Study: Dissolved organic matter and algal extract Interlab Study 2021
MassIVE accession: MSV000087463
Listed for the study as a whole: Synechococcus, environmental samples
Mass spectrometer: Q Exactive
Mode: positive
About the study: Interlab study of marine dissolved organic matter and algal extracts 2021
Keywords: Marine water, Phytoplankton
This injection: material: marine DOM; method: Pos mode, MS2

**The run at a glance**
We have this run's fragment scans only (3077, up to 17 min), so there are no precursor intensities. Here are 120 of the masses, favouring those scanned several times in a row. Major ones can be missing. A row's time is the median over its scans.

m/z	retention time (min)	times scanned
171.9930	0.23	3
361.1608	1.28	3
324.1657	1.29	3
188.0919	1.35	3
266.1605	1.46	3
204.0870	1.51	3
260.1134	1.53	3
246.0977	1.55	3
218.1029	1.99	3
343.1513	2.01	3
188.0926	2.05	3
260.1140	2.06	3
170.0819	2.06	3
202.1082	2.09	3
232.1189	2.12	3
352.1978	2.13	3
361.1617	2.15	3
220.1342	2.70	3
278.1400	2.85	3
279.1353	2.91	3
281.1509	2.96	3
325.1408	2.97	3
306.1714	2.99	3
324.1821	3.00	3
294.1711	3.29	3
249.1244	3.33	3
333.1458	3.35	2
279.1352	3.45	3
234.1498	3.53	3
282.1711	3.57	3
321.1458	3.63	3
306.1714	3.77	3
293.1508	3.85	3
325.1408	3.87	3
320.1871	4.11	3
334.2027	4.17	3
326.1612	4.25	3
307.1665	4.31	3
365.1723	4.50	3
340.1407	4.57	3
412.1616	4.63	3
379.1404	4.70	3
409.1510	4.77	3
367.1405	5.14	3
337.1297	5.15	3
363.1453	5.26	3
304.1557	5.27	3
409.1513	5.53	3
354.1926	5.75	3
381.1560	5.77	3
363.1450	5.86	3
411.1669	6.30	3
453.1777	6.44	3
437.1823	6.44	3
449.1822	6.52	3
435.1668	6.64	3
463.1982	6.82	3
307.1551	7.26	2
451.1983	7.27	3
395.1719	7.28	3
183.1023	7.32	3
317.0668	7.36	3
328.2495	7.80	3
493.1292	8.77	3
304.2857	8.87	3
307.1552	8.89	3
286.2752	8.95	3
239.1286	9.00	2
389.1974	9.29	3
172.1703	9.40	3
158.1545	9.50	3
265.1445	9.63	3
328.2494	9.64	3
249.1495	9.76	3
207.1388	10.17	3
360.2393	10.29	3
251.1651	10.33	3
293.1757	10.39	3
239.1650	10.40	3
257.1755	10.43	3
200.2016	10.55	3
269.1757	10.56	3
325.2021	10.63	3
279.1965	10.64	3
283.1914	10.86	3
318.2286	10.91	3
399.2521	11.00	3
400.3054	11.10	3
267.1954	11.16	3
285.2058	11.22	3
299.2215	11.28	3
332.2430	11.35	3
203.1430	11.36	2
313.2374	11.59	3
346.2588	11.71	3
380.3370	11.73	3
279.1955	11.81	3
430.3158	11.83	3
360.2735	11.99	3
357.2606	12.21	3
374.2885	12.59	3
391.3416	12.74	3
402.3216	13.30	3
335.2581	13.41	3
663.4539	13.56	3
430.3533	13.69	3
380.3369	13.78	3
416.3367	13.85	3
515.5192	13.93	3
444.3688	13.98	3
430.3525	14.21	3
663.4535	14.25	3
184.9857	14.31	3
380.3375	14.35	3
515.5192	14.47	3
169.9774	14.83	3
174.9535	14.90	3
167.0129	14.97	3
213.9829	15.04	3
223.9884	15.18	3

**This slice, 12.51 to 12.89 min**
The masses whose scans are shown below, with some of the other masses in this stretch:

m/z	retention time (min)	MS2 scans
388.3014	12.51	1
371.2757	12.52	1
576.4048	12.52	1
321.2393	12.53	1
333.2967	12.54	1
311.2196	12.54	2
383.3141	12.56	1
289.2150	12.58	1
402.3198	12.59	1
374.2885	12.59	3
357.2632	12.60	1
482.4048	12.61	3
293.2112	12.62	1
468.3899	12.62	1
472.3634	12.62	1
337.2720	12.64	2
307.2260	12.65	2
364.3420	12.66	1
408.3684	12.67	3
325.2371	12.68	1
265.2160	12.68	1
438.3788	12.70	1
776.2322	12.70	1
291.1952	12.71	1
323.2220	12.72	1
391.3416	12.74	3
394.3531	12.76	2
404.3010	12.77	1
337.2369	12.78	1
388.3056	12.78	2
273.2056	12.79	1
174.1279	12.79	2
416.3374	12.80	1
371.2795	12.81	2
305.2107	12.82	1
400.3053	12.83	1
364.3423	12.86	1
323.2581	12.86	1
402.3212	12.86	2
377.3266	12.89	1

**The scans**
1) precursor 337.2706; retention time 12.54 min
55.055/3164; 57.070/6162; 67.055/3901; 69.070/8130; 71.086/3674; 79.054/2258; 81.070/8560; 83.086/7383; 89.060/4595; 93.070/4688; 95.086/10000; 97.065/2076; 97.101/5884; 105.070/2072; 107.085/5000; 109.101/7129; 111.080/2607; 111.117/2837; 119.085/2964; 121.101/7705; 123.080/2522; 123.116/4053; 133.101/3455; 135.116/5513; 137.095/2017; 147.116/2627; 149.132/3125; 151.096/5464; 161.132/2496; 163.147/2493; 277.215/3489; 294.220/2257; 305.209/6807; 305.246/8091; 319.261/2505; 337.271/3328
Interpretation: Precursor loses H2O to 319.261, CH4O to 305.246. Fragments with one fitting formula: 97.101 C7H13+, 95.086 C7H11+, 93.070 C7H9+, 89.060 C4H9O2+, 83.086 C6H11+, 81.070 C6H9+, 79.054 C6H7+, 71.086 C5H11+, 69.070 C5H9+, 67.055 C5H7+, 57.070 C4H9+, 55.055 C4H7+. Possible markers: 89.060 (polyethylene glycol unit). Formula candidates: C16H37N2O5+ 0.09. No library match.

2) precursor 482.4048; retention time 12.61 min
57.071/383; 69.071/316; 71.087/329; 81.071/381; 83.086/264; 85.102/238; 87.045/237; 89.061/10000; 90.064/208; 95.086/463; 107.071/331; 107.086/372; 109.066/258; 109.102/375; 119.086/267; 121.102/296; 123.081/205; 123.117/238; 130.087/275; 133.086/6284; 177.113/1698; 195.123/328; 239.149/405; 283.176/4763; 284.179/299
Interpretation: Likely formula C25H52O7 ([M+NH4]+, ion C25H56NO7+). (p = 0.85).
Annotated peaks: 95.086 = C7H11+
Candidates for C25H52O7 [M+NH4]+, with the chance of each: CCCCCCCCCCCCCOCCOCCOCCOCCOCCOCCO 13%; CCCCCCCCCCCC(C)OCCOCCOCCOCCOCCOCCO (in silico) 7%; something else 80%

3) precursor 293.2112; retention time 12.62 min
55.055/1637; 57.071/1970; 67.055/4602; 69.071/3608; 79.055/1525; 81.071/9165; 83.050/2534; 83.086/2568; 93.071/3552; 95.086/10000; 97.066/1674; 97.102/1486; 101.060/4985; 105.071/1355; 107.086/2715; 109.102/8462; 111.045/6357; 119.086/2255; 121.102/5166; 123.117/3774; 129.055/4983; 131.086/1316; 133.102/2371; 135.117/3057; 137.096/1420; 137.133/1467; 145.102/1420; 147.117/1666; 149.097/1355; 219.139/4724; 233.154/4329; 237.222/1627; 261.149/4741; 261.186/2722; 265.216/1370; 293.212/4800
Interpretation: The ion is C18H29O3+. (p = 1.00).
Annotated peaks: 55.055 = C4H7+; 57.071 = C4H9+; 67.055 = C5H7+; 69.071 = C5H9+; 79.055 = C6H7+; 81.071 = C6H9+; 83.050 = C5H7O+; 83.086 = C6H11+; 93.071 = C7H9+; 95.086 = C7H11+; 97.066 = C6H9O+; 97.102 = C7H13+; 101.060 = C5H9O2+; 105.071 = C8H9+; 107.086 = C8H11+; 109.102 = C8H13+; 111.045 = C6H7O2+; 119.086 = C9H11+; 123.117 = C9H15+; 129.055 = C6H9O3+; 131.086 = C10H11+; 135.117 = C10H15+; 137.096 = C9H13O+; 137.133 = C10H17+; 147.117 = C11H15+; 149.097 = C10H13O+; 233.154 = C15H21O2+; 237.222 = C16H29O+; 293.212 = precursor

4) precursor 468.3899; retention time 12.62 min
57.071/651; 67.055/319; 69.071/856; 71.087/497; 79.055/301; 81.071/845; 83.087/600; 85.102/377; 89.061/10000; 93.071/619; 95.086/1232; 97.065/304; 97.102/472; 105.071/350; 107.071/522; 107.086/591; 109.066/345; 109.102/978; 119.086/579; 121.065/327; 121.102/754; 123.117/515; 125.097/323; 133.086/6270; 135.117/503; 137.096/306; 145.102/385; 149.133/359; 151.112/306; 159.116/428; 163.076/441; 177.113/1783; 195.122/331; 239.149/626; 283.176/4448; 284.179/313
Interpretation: Likely formula C24H50O7 ([M+NH4]+, ion C24H54NO7+). (p = 0.79). Likely class: Organooxygen compounds.
Annotated peaks: 57.071 = C4H9+; 69.071 = C5H9+; 71.087 = C5H11+; 81.071 = C6H9+; 83.087 = C6H11+; 93.071 = C7H9+; 95.086 = C7H11+; 97.102 = C7H13+; 107.071 = C4H11O3+; 107.086 = C8H11+; 109.102 = C8H13+; 119.086 = C9H11+; 123.117 = C9H15+; 163.076 = C10H11O2+; 283.176 = C12H27O7+
Candidates for C24H50O7 [M+NH4]+, with the chance of each: Hexaethylene glycol monododecyl ether, CCCCCCCCCCCCOCCOCCOCCOCCOCCOCCO 38%; CCCCCCCCCCC(C)OCCOCCOCCOCCOCCOCCO (in silico) 5%; something else 57%

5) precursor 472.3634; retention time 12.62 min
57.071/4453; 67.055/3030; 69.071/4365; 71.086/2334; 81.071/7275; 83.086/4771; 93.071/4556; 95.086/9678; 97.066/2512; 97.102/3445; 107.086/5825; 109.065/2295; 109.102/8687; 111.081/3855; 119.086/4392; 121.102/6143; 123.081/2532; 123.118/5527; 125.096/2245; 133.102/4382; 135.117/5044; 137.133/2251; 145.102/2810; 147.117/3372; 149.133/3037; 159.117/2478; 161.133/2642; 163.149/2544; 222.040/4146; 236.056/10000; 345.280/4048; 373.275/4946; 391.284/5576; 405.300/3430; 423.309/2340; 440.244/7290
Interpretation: Likely formula C26H46O6 ([M+NH4]+, ion C26H50NO6+). (p = 0.96).
Annotated peaks: 57.071 = C4H9+; 67.055 = C5H7+; 69.071 = C5H9+; 71.086 = C5H11+; 81.071 = C6H9+; 83.086 = C6H11+; 93.071 = C7H9+; 95.086 = C7H11+; 97.066 = C6H9O+; 97.102 = C7H13+; 107.086 = C8H11+; 109.065 = C7H9O+; 109.102 = C8H13+; 111.081 = C7H11O+; 119.086 = C9H11+; 123.118 = C9H15+; 125.096 = C8H13O+; 135.117 = C10H15+; 137.133 = C10H17+; 147.117 = C11H15+; 149.133 = C11H17+; 163.149 = C12H19+

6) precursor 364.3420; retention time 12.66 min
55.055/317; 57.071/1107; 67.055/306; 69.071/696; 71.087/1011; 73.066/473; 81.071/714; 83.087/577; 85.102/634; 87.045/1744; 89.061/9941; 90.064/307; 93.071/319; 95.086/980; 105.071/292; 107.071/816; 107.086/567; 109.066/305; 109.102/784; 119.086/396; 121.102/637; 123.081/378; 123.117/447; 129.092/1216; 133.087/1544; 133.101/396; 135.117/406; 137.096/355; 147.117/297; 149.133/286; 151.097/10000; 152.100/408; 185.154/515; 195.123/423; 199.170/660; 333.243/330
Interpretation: Likely formula C20H42O4 ([M+NH4]+, ion C20H46NO4+). (p = 0.70).
Annotated peaks: 57.071 = C4H9+; 69.071 = C5H9+; 71.087 = C5H11+; 73.066 = C4H9O+; 81.071 = C6H9+; 83.087 = C6H11+; 85.102 = C6H13+; 87.045 = C4H7O2+; 95.086 = C7H11+; 107.071 = C4H11O3+; 107.086 = C8H11+; 109.102 = C8H13+; 123.117 = C9H15+; 129.092 = C7H13O2+; 135.117 = C10H15+; 151.097 = C6H15O4+; 185.154 = C11H21O2+
Candidates for C20H42O4 [M+NH4]+, with the chance of each: 2-[2-(2-tetradecoxyethoxy)ethoxy]ethanol, CCCCCCCCCCCCCCOCCOCCOCCO 44%; 2-[2-(2-tetradecan-2-yloxyethoxy)ethoxy]ethanol, CCCCCCCCCCCCC(C)OCCOCCOCCO 6%; something else 50%

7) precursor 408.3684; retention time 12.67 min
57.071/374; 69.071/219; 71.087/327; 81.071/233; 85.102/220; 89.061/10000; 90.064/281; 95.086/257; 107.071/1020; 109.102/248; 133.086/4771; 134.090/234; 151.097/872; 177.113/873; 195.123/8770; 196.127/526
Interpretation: [M+NH4]+ of C22H46O5; a weak lead is 2-[2-[2-(2-tetradecoxyethoxy)ethoxy]ethoxy]ethanol, CCCCCCCCCCCCCCOCCOCCOCCOCCO or something close to it. (p = 0.64). Likely class: Organooxygen compounds.
Annotated peaks: 107.071 = C4H11O3+; 151.097 = C6H15O4+; 195.123 = C8H19O5+

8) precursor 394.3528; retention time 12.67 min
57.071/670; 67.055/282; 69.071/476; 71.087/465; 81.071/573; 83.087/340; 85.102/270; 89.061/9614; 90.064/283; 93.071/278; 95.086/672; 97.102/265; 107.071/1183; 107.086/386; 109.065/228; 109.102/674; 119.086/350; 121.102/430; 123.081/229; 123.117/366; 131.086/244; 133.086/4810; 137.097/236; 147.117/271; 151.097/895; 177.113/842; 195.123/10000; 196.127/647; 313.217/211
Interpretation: Likely formula C21H44O5 ([M+NH4]+, ion C21H48NO5+). (p = 0.96). Likely class: Organooxygen compounds.
Annotated peaks: 57.071 = C4H9+; 69.071 = C5H9+; 71.087 = C5H11+; 81.071 = C6H9+; 95.086 = C7H11+; 107.071 = C4H11O3+; 109.102 = C8H13+; 151.097 = C6H15O4+
Candidates for C21H44O5 [M+NH4]+, with the chance of each: 2-[2-[2-(2-tridecoxyethoxy)ethoxy]ethoxy]ethanol, CCCCCCCCCCCCCOCCOCCOCCOCCO 13%; 2-[2-[2-(2-tridecan-7-yloxyethoxy)ethoxy]ethoxy]ethanol, CCCCCCC(CCCCCC)OCCOCCOCCOCCO 6%; CCCCCCCCCCCC(C)OCCOCCOCCOCCO (in silico) 4%; something else 77%

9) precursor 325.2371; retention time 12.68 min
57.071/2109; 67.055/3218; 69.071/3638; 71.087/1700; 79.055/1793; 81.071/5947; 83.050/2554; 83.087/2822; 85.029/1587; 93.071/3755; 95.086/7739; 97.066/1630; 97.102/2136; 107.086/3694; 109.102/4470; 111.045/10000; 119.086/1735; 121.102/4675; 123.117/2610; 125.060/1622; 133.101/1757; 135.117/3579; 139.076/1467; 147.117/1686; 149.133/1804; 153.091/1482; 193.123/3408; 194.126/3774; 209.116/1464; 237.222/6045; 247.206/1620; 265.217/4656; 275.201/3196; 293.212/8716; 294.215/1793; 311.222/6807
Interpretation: Likely formula C19H32O4 ([M+H]+, ion C19H33O4+). (p = 0.70).
Annotated peaks: 57.071 = C4H9+; 67.055 = C5H7+; 69.071 = C5H9+; 71.087 = C5H11+; 79.055 = C6H7+; 81.071 = C6H9+; 83.050 = C5H7O+; 83.087 = C6H11+; 85.029 = C4H5O2+; 93.071 = C7H9+; 95.086 = C7H11+; 97.066 = C6H9O+; 97.102 = C7H13+; 107.086 = C8H11+; 109.102 = C8H13+; 111.045 = C6H7O2+; 119.086 = C9H11+; 123.117 = C9H15+; 125.060 = C7H9O2+; 135.117 = C10H15+; 139.076 = C8H11O2+; 147.117 = C11H15+; 149.133 = C11H17+; 153.091 = C9H13O2+; 193.123 = C12H17O2+; 237.222 = C16H29O+; 265.217 = C17H29O2+; 293.212 = C18H29O3+

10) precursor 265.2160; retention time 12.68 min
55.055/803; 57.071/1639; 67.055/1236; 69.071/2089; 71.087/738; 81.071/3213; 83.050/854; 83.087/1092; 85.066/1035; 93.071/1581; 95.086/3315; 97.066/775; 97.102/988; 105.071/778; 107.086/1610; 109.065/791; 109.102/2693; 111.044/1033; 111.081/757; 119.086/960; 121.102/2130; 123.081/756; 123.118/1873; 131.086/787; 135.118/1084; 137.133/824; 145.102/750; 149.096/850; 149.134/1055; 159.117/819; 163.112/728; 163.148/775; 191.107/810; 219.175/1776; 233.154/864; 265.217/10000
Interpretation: The ion is C17H29O2+. (p = 1.00).
Annotated peaks: 55.055 = C4H7+; 57.071 = C4H9+; 67.055 = C5H7+; 69.071 = C5H9+; 71.087 = C5H11+; 81.071 = C6H9+; 83.050 = C5H7O+; 83.087 = C6H11+; 85.066 = C5H9O+; 93.071 = C7H9+; 95.086 = C7H11+; 97.066 = C6H9O+; 97.102 = C7H13+; 105.071 = C8H9+; 107.086 = C8H11+; 109.065 = C7H9O+; 109.102 = C8H13+; 111.044 = C6H7O2+; 111.081 = C7H11O+; 119.086 = C9H11+; 123.118 = C9H15+; 131.086 = C10H11+; 135.118 = C10H15+; 137.133 = C10H17+; 149.096 = C10H13O+; 149.134 = C11H17+; 163.112 = C11H15O+; 219.175 = C15H23O+; 265.217 = precursor

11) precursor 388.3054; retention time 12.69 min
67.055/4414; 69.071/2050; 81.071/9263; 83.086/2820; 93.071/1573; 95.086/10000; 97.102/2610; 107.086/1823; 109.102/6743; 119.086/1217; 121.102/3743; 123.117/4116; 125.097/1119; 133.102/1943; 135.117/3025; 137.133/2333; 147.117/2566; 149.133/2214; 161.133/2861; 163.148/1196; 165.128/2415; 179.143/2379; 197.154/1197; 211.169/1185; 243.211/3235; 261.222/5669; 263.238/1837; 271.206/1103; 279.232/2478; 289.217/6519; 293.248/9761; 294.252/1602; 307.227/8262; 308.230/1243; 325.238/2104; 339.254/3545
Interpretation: Likely formula C21H38O5 ([M+NH4]+, ion C21H42NO5+). A better scan would help confirm this. (p = 0.82).
Annotated peaks: 67.055 = C5H7+; 69.071 = C5H9+; 81.071 = C6H9+; 83.086 = C6H11+; 93.071 = C7H9+; 95.086 = C7H11+; 97.102 = C7H13+; 107.086 = C8H11+; 109.102 = C8H13+; 119.086 = C9H11+; 123.117 = C9H15+; 125.097 = C8H13O+; 135.117 = C10H15+; 137.133 = C10H17+; 147.117 = C11H15+; 149.133 = C11H17+; 161.133 = C12H17+; 163.148 = C12H19+; 165.128 = C11H17O+; 271.206 = C19H27O+

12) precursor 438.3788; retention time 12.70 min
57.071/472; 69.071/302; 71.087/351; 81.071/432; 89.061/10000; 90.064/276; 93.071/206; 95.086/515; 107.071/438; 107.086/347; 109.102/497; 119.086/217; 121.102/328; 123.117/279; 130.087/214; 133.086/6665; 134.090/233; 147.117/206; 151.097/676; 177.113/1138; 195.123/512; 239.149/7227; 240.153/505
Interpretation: Likely formula C23H48O6 ([M+NH4]+, ion C23H52NO6+). (p = 0.96). Likely class: Organooxygen compounds.
Annotated peaks: 57.071 = C4H9+; 81.071 = C6H9+; 95.086 = C7H11+; 107.071 = C4H11O3+; 109.102 = C8H13+; 151.097 = C6H15O4+; 195.123 = C8H19O5+
Candidates for C23H48O6 [M+NH4]+, with the chance of each: 2-[2-[2-[2-(2-tridecoxyethoxy)ethoxy]ethoxy]ethoxy]ethanol, CCCCCCCCCCCCCOCCOCCOCCOCCOCCO 22%; CCCCCCCCCCCC(C)OCCOCCOCCOCCOCCO (in silico) 5%; something else 73%

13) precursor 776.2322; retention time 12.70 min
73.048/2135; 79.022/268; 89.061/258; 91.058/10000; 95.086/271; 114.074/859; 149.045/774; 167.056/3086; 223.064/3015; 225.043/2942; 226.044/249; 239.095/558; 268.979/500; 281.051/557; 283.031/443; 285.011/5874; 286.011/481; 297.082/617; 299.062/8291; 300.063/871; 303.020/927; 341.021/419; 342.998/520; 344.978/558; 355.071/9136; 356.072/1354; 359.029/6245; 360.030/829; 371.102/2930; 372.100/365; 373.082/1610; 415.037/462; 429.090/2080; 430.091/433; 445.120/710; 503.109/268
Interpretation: Reads as siloxane background ion. (p = 0.95)

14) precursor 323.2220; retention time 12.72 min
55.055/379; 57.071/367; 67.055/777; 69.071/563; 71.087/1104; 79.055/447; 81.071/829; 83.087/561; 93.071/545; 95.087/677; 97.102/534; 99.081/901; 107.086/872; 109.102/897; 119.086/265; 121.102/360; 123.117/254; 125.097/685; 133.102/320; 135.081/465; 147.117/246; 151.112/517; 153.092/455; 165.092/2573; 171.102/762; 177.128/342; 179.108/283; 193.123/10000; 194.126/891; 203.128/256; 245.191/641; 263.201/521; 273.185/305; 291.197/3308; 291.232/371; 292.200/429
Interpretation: Likely formula C19H30O4 ([M+H]+, ion C19H31O4+). (p = 0.94).
Annotated peaks: 67.055 = C5H7+; 69.071 = C5H9+; 71.087 = C5H11+; 79.055 = C6H7+; 81.071 = C6H9+; 83.087 = C6H11+; 93.071 = C7H9+; 95.087 = C7H11+; 97.102 = C7H13+; 99.081 = C6H11O+; 107.086 = C8H11+; 109.102 = C8H13+; 125.097 = C8H13O+; 151.112 = C10H15O+; 153.092 = C9H13O2+; 165.092 = C10H13O2+; 171.102 = C9H15O3+; 193.123 = C12H17O2+; 245.191 = C17H25O+; 263.201 = C17H27O2+; 291.197 = C18H27O3+

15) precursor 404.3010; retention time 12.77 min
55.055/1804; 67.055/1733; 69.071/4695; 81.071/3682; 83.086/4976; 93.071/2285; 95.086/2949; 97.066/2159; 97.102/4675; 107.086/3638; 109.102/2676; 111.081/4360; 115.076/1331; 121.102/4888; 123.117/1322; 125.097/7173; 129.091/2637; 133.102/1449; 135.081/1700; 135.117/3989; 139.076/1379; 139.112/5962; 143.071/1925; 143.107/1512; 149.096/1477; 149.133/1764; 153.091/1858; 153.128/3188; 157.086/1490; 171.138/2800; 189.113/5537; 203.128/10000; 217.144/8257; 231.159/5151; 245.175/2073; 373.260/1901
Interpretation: Likely formula C21H38O6 ([M+NH4]+, ion C21H42NO6+). (p = 0.95). Likely class: Fatty Acyls.
Annotated peaks: 55.055 = C4H7+; 67.055 = C5H7+; 69.071 = C5H9+; 81.071 = C6H9+; 83.086 = C6H11+; 93.071 = C7H9+; 95.086 = C7H11+; 97.066 = C6H9O+; 97.102 = C7H13+; 107.086 = C8H11+; 109.102 = C8H13+; 111.081 = C7H11O+; 115.076 = C6H11O2+; 123.117 = C9H15+; 125.097 = C8H13O+; 129.091 = C7H13O2+; 135.117 = C10H15+; 139.076 = C8H11O2+; 139.112 = C9H15O+; 143.071 = C7H11O3+; 143.107 = C8H15O2+; 149.096 = C10H13O+; 149.133 = C11H17+; 153.091 = C9H13O2+; 157.086 = C8H13O3+; 373.260 = C20H37O6+

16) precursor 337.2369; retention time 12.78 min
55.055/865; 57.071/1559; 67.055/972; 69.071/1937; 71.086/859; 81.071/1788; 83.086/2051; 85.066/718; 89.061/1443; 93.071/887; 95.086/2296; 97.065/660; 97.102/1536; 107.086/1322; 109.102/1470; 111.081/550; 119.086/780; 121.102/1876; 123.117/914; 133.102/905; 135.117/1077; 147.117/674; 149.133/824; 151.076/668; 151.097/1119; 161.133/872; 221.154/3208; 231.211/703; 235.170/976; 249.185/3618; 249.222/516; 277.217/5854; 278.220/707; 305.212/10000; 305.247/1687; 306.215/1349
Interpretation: The ion is C20H33O4+. (p = 1.00).
Annotated peaks: 55.055 = C4H7+; 57.071 = C4H9+; 67.055 = C5H7+; 69.071 = C5H9+; 71.086 = C5H11+; 81.071 = C6H9+; 83.086 = C6H11+; 85.066 = C5H9O+; 93.071 = C7H9+; 95.086 = C7H11+; 97.065 = C6H9O+; 97.102 = C7H13+; 107.086 = C8H11+; 109.102 = C8H13+; 111.081 = C7H11O+; 119.086 = C9H11+; 123.117 = C9H15+; 135.117 = C10H15+; 147.117 = C11H15+; 149.133 = C11H17+; 151.076 = C9H11O2+; 151.097 = C6H15O4+; 305.212 = C19H29O3+

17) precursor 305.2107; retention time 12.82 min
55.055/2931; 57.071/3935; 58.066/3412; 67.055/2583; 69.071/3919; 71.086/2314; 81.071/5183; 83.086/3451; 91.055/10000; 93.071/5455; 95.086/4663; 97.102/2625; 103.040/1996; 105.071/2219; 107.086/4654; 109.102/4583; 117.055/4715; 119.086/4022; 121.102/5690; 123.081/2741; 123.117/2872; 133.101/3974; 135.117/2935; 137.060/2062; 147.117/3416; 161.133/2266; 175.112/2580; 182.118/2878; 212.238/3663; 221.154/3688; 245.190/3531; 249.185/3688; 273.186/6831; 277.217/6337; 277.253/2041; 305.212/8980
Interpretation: Precursor loses CO to 277.217, CH4O to 273.186, C2H4O2 to 245.190. Fragments with one fitting formula: 161.133 C12H17+, 123.117 C9H15+, 119.086 C9H11+, 117.055 C5H9O3+, 109.102 C8H13+, 107.086 C8H11+, 105.071 C8H9+, 103.040 C4H7O3+, 97.102 C7H13+, 95.086 C7H11+, 93.071 C7H9+, 91.055 C7H7+, 83.086 C6H11+, 81.071 C6H9+, 71.086 C5H11+, 69.071 C5H9+, 67.055 C5H7+, 58.066 C3H8N+, 57.071 C4H9+, 55.055 C4H7+. Possible markers: 91.055 (benzyl or tropylium). No formula scored well. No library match.

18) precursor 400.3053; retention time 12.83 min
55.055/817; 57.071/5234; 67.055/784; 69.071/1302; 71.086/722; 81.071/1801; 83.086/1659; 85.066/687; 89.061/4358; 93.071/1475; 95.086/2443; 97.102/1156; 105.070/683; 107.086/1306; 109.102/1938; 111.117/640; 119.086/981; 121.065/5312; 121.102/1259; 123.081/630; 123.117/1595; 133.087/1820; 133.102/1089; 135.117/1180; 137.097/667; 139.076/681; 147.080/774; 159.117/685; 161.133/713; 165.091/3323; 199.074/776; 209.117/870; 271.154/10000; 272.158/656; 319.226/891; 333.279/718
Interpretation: Tentative composition C22H42NO5+. This spectrum alone may not be enough to confirm it. (p = 0.58).
Annotated peaks: 55.055 = C4H7+; 57.071 = C4H9+; 67.055 = C5H7+; 69.071 = C5H9+; 71.086 = C5H11+; 81.071 = C6H9+; 83.086 = C6H11+; 85.066 = C5H9O+; 93.071 = C7H9+; 95.086 = C7H11+; 97.102 = C7H13+; 105.070 = C8H9+; 107.086 = C8H11+; 109.102 = C8H13+; 111.117 = C8H15+; 119.086 = C9H11+; 121.065 = C8H9O+; 123.117 = C9H15+; 135.117 = C10H15+; 137.097 = C9H13O+; 139.076 = C8H11O2+; 161.133 = C12H17+; 165.091 = C10H13O2+

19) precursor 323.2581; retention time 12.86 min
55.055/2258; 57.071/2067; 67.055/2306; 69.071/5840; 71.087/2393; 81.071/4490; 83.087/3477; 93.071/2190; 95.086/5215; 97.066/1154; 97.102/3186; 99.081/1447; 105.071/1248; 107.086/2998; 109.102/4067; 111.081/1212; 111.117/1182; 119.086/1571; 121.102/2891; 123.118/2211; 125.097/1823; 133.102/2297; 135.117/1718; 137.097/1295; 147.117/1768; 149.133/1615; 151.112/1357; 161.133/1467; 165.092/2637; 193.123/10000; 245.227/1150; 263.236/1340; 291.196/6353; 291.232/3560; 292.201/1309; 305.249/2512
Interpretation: The ion is C20H35O3+. (p = 1.00).
Annotated peaks: 55.055 = C4H7+; 57.071 = C4H9+; 67.055 = C5H7+; 69.071 = C5H9+; 71.087 = C5H11+; 81.071 = C6H9+; 83.087 = C6H11+; 93.071 = C7H9+; 95.086 = C7H11+; 97.066 = C6H9O+; 97.102 = C7H13+; 99.081 = C6H11O+; 105.071 = C8H9+; 107.086 = C8H11+; 109.102 = C8H13+; 111.081 = C7H11O+; 111.117 = C8H15+; 119.086 = C9H11+; 123.118 = C9H15+; 125.097 = C8H13O+; 135.117 = C10H15+; 137.097 = C9H13O+; 147.117 = C11H15+; 149.133 = C11H17+; 151.112 = C10H15O+; 165.092 = C10H13O2+; 193.123 = C12H17O2+; 305.249 = C20H33O2+

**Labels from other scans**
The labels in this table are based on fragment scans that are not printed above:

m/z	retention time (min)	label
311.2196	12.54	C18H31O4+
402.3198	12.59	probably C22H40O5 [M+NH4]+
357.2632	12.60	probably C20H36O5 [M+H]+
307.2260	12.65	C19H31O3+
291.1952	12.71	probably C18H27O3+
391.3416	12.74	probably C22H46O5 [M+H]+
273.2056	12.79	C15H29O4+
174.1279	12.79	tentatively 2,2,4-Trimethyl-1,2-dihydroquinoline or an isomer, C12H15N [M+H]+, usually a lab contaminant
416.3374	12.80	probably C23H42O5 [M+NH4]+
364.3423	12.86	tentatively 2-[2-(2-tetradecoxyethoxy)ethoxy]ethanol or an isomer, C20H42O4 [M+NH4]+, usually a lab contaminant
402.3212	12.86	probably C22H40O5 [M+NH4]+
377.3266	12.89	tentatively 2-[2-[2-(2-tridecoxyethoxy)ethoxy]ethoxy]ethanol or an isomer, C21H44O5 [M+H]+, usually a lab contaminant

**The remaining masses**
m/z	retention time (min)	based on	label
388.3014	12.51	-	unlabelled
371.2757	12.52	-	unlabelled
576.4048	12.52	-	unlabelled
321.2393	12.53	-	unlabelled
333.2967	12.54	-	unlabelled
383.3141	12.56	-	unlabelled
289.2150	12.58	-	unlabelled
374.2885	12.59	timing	probably [M+NH4]+ of the molecule that gives 357.2632 (C20H36O5)
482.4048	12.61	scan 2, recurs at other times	probably C25H52O7 [M+NH4]+ (perhaps background, or a peak's tail)
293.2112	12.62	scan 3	C18H29O3+
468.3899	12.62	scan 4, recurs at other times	probably C24H50O7 [M+NH4]+ (perhaps background, or a peak's tail)
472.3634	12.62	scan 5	probably C26H46O6 [M+NH4]+
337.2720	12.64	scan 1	unlabelled
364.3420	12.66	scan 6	probably C20H42O4 [M+NH4]+
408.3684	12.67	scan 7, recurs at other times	tentatively 2-[2-[2-(2-tetradecoxyethoxy)ethoxy]ethoxy]ethanol or an isomer, C22H46O5 [M+NH4]+, usually a lab contaminant (perhaps background, or a peak's tail)
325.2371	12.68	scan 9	probably C19H32O4 [M+H]+
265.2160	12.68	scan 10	C17H29O2+
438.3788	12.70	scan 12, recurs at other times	probably C23H48O6 [M+NH4]+ (perhaps background, or a peak's tail)
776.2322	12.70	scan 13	probably a siloxane background ion
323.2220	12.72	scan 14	probably C19H30O4 [M+H]+
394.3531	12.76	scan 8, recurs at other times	probably C21H44O5 [M+NH4]+ (perhaps background, or a peak's tail)
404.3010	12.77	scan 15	probably C21H38O6 [M+NH4]+
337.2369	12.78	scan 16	C20H33O4+
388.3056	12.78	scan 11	probably C21H38O5 [M+NH4]+
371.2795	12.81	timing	probably [M+H]+ of the molecule that gives 388.3056 (C21H38O5)
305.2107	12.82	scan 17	unlabelled
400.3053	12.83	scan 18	tentatively C22H42NO5+
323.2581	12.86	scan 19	C20H35O3+

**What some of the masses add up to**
- At 12.60 min, 2 masses probably come from one molecule, C20H36O5: 357.2632 [M+H]+ and 374.2885 [M+NH4]+.
- At 12.78 min, 2 masses probably come from one molecule, C21H38O5: 388.3056 [M+NH4]+ and 371.2795 [M+H]+.